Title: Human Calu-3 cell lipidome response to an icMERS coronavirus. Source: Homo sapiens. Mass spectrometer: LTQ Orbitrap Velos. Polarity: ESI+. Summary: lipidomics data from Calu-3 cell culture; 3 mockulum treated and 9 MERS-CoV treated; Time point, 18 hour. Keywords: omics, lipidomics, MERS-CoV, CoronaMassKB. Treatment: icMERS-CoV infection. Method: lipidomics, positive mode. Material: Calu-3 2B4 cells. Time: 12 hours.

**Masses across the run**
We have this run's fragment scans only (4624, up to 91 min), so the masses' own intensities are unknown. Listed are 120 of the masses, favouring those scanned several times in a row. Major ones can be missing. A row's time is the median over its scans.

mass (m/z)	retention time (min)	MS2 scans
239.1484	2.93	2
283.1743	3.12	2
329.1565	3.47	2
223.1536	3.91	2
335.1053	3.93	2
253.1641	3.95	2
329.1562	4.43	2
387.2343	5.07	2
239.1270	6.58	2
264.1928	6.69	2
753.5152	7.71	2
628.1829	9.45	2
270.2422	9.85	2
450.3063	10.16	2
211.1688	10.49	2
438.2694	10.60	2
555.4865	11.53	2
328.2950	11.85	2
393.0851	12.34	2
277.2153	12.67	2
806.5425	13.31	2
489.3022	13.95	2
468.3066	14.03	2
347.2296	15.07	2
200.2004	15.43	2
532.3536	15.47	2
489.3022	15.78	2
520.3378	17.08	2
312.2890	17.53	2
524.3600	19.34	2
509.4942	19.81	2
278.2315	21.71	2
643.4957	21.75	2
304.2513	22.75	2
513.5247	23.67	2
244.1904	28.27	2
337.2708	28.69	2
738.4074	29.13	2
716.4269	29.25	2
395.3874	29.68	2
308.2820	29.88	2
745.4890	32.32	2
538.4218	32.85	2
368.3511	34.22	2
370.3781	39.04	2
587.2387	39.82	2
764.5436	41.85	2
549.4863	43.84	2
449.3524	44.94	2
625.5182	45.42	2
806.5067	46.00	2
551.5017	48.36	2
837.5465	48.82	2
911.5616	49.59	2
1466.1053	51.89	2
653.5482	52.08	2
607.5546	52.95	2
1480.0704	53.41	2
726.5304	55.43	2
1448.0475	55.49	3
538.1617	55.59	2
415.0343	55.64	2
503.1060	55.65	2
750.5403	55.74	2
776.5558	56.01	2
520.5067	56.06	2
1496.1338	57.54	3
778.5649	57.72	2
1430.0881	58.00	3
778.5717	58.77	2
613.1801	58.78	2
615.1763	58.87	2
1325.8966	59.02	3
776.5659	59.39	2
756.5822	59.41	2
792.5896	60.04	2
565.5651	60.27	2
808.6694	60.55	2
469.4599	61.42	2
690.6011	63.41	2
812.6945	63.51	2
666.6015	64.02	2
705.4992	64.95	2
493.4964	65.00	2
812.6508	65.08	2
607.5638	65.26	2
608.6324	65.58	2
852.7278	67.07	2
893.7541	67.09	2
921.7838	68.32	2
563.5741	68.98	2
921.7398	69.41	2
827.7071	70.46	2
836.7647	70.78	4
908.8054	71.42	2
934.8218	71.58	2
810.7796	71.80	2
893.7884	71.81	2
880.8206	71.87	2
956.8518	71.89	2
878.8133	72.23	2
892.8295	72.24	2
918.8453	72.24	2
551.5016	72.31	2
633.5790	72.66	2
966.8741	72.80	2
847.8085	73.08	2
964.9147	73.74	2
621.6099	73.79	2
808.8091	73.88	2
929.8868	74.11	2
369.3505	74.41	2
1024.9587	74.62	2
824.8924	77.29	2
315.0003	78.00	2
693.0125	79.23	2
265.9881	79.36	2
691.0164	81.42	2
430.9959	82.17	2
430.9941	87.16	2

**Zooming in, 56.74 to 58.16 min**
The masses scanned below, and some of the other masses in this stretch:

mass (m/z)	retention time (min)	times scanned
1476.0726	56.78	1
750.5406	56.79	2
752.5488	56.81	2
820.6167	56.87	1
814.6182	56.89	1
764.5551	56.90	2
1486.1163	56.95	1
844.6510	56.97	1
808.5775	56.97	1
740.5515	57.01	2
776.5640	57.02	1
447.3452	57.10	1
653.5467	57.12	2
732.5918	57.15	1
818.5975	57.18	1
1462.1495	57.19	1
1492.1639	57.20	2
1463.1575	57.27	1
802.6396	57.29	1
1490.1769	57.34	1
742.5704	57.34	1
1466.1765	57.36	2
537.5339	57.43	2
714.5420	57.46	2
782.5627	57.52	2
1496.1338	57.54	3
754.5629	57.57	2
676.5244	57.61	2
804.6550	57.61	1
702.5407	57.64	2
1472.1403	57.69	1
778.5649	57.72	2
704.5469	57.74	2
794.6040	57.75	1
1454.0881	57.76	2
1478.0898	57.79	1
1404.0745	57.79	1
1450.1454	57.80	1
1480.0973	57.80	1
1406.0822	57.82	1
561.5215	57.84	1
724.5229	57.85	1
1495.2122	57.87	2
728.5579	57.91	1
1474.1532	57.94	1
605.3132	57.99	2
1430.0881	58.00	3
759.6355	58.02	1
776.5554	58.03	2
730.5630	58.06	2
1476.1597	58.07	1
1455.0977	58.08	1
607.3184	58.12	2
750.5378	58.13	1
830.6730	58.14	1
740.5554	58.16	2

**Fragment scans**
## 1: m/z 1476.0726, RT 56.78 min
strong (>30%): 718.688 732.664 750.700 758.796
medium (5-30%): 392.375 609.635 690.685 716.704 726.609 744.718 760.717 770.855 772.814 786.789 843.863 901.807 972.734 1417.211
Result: Ion formula probably C84H153N2O14P2+. Another ion of the same compound would help confirm this. Much of the strong signal is not assigned to this ion.

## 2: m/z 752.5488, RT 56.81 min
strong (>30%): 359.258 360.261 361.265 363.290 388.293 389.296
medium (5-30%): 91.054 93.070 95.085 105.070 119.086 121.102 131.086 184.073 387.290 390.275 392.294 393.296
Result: Ion formula probably C43H77NO7P+. What was isolated is the M+2 isotope of that ion.

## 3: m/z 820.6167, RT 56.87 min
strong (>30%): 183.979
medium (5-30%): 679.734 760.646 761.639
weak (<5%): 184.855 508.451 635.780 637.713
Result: Ion formula probably C48H87NO7P+. A better scan would help confirm this.

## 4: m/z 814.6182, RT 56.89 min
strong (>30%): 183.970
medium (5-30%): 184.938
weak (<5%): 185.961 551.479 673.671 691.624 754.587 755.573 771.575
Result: Ion formula probably C46H87NO8P+. What was isolated is the M+2 isotope of that ion.

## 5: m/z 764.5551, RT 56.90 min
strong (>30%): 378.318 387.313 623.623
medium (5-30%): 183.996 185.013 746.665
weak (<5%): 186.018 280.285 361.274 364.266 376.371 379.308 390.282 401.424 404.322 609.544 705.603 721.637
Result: Ion formula probably C44H79NO7P+. A better scan would help confirm this.

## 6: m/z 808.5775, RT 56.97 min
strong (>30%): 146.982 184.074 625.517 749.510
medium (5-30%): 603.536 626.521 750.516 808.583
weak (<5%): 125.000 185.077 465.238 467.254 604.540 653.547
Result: Ion formula probably C44H84NNaO8P+. Likely class: Glycerophospholipids. A better scan would help confirm this.
Peak formulas, by exact mass: 146.982 = C2H5NaO4P+; 603.536 = C39H71O4+; 749.510 = C41H75NaO8P+; 808.583 = C44H84NNaO8P+ precursor

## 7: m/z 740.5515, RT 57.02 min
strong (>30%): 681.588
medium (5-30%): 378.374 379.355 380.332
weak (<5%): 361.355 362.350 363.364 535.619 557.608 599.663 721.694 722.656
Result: Composition C40H80NNaO7P+; not identified further. A better scan would help confirm this.

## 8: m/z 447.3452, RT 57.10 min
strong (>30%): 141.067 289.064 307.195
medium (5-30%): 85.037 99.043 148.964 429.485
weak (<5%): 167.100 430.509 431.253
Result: Ion C28H47O4+, likely [M+H]+ of C28H46O4; structure open. Much of the strong signal is not assigned to this ion.

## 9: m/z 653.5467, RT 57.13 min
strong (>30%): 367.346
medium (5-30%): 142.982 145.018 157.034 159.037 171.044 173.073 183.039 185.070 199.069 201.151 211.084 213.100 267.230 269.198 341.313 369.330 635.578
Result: Composition C43H73O4+; not identified further. A better scan would help confirm this. Much of the strong signal is not assigned to this ion.

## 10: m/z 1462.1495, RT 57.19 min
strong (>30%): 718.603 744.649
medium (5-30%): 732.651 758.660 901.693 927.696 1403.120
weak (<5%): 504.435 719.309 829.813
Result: Ion formula probably C80H164N2NaO14P2+. Another ion of the same compound would help confirm this. Much of the strong signal is not assigned to this ion.

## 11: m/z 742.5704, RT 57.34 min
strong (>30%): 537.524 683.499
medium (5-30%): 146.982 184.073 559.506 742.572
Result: Ion C40H82NNaO7P+, likely [M+Na]+ of C40H82NO7P; structure open. Likely class: Glycerophospholipids.
Peak formulas, by exact mass: 146.982 = C2H5NaO4P+; 537.524 = C35H69O3+; 683.499 = C37H73NaO7P+; 742.572 = C40H82NNaO7P+ precursor

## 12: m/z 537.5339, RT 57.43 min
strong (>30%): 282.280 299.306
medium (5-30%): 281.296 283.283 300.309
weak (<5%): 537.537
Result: Tentatively N-[2-(hexadecanoylamino)ethyl]hexadecanamide, CCCCCCCCCCCCCCCC(=O)NCCNC(=O)CCCCCCCCCCCCCCC or a related isomer (C34H68N2O2, [M+H]+). Likely class: Fatty Acyls.
Peak formulas, by exact mass: 281.296 = C18H37N2+; 282.280 = C18H36NO+; 299.306 = C18H39N2O+; 537.537 = C34H69N2O2+ precursor

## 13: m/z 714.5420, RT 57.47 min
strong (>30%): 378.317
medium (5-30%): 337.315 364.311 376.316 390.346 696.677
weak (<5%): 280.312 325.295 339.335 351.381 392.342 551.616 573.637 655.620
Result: Composition C40H77NO7P+; not identified further. Likely class: Glycerophospholipids. A better scan would help confirm this.
Peak formulas, by exact mass: 378.317 = C27H40N+

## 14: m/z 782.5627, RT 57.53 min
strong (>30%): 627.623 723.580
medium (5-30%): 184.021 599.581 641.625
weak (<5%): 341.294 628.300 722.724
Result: Composition C42H82NNaO8P+; not identified further. A better scan would help confirm this.

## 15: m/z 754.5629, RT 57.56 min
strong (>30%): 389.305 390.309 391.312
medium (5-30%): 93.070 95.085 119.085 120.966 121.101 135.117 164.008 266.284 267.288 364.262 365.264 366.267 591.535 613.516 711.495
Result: Low-mass fragments fit 135.117 C10H15+, 121.101 C9H13+, 119.085 C9H11+, 95.085 C7H11+, 93.070 C7H9+.

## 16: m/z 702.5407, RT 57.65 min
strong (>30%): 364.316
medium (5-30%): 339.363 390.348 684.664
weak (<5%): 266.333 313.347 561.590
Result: Ion formula probably C39H77NO7P+. A better scan would help confirm this.

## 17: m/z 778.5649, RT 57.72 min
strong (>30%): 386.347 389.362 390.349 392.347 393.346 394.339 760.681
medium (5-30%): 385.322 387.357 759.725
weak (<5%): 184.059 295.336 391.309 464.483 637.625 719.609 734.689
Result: Ion formula probably C45H79NO7P+. What was isolated is the M+2 isotope of that ion.

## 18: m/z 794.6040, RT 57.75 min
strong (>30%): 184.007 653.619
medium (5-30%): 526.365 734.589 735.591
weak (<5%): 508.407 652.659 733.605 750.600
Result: Ion C46H85NO7P+, likely [M+H]+ of C46H84NO7P; structure open. Likely class: Glycerophospholipids. A better scan would help confirm this.
Peak formulas, by exact mass: 526.365 = C29H53NO5P+; 735.591 = C44H82NO5P+•

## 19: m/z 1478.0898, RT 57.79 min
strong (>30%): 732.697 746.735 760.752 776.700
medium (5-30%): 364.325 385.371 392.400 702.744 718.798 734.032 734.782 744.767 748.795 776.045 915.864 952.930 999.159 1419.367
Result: Composition C82H156N2NaO14P2+; not identified further. Another ion of the same compound would help confirm this. Much of the strong signal is not assigned to this ion.

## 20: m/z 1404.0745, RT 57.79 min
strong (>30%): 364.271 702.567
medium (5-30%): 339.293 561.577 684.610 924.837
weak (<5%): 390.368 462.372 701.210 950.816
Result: Ion formula probably C78H153N2O14P2+. Another ion of the same compound would help confirm this. Much of the strong signal is not assigned to this ion.

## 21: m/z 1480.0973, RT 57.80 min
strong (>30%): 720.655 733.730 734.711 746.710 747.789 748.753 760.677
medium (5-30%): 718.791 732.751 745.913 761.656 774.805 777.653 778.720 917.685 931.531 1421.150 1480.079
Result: Ion formula probably C84H157N2O14P2+. Another ion of the same compound would help confirm this. Much of the strong signal is not assigned to this ion.

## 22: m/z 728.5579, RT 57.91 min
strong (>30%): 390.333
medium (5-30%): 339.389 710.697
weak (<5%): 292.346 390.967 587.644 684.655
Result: Ion formula probably C41H79NO7P+. A better scan would help confirm this.

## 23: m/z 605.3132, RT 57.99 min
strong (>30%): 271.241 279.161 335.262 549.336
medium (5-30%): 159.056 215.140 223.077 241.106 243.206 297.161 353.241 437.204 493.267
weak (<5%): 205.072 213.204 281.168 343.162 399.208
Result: Composition C33H51O6P2+; not identified further. A better scan would help confirm this.

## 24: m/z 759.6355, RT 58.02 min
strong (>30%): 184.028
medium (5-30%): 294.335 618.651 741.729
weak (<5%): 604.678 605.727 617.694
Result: Ion formula probably C43H88N2O6P+.
Peak formulas, by exact mass: 184.028 = C8H9O3P+•

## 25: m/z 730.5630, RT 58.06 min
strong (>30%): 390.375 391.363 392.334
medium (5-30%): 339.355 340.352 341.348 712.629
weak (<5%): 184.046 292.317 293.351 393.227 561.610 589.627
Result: Ion formula probably C41H79NO7P+. What was isolated is the M+2 isotope of that ion.

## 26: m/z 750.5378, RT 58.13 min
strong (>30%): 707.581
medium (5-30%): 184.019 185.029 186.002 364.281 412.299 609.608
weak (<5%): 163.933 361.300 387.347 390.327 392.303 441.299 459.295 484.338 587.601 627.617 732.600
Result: Composition C41H78NNaO7P+; not identified further. A better scan would help confirm this. Much of the strong signal is not assigned to this ion.

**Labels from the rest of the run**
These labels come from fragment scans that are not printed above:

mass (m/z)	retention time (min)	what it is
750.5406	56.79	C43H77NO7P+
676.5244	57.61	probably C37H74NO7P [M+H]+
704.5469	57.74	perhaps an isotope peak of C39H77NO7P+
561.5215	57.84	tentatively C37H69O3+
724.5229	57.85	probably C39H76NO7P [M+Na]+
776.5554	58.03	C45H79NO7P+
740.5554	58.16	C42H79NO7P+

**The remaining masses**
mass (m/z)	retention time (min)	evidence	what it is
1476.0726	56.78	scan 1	tentatively C84H153N2O14P2+ (the spectrum may be mixed)
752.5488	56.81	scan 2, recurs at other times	perhaps an isotope peak of C43H77NO7P+ (perhaps background, or a peak's tail)
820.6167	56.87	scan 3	tentatively C48H87NO7P+
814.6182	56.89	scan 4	perhaps an isotope peak of C46H87NO8P+
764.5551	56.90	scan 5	tentatively C44H79NO7P+
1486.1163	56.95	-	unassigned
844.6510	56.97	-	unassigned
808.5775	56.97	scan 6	tentatively C44H84NNaO8P+
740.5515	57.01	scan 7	probably C40H80NNaO7P+
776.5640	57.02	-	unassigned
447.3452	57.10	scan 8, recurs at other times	probably C28H46O4 [M+H]+ (the spectrum may be mixed) (perhaps background, or a peak's tail)
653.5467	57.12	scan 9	probably C43H73O4+ (the spectrum may be mixed)
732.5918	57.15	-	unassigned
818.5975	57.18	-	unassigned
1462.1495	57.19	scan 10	tentatively C80H164N2NaO14P2+ (the spectrum may be mixed)
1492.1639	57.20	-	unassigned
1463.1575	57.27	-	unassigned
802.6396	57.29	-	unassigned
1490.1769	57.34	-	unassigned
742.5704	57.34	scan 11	probably C40H82NO7P [M+Na]+
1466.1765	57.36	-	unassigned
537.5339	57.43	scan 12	tentatively N-[2-(hexadecanoylamino)ethyl]hexadecanamide or an isomer, C34H68N2O2 [M+H]+, usually a lab contaminant
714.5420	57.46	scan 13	probably C40H77NO7P+
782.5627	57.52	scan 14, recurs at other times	probably C42H82NNaO8P+ (perhaps background, or a peak's tail)
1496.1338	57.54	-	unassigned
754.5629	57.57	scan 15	unassigned
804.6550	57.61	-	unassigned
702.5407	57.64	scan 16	tentatively C39H77NO7P+
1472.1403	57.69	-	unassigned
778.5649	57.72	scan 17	perhaps an isotope peak of C45H79NO7P+
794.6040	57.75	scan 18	probably C46H84NO7P [M+H]+
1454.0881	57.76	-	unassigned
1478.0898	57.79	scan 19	probably C82H156N2NaO14P2+ (the spectrum may be mixed)
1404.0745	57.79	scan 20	tentatively C78H153N2O14P2+ (the spectrum may be mixed)
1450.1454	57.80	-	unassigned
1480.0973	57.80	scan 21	tentatively C84H157N2O14P2+ (the spectrum may be mixed)
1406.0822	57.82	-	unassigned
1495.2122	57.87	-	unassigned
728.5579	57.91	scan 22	tentatively C41H79NO7P+
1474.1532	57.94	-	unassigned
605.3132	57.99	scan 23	probably C33H51O6P2+
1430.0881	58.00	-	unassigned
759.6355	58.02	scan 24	tentatively C43H88N2O6P+
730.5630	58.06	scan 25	perhaps an isotope peak of C41H79NO7P+
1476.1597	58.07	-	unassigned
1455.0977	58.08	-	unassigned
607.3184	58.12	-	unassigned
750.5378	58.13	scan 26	probably C41H78NNaO7P+ (the spectrum may be mixed)
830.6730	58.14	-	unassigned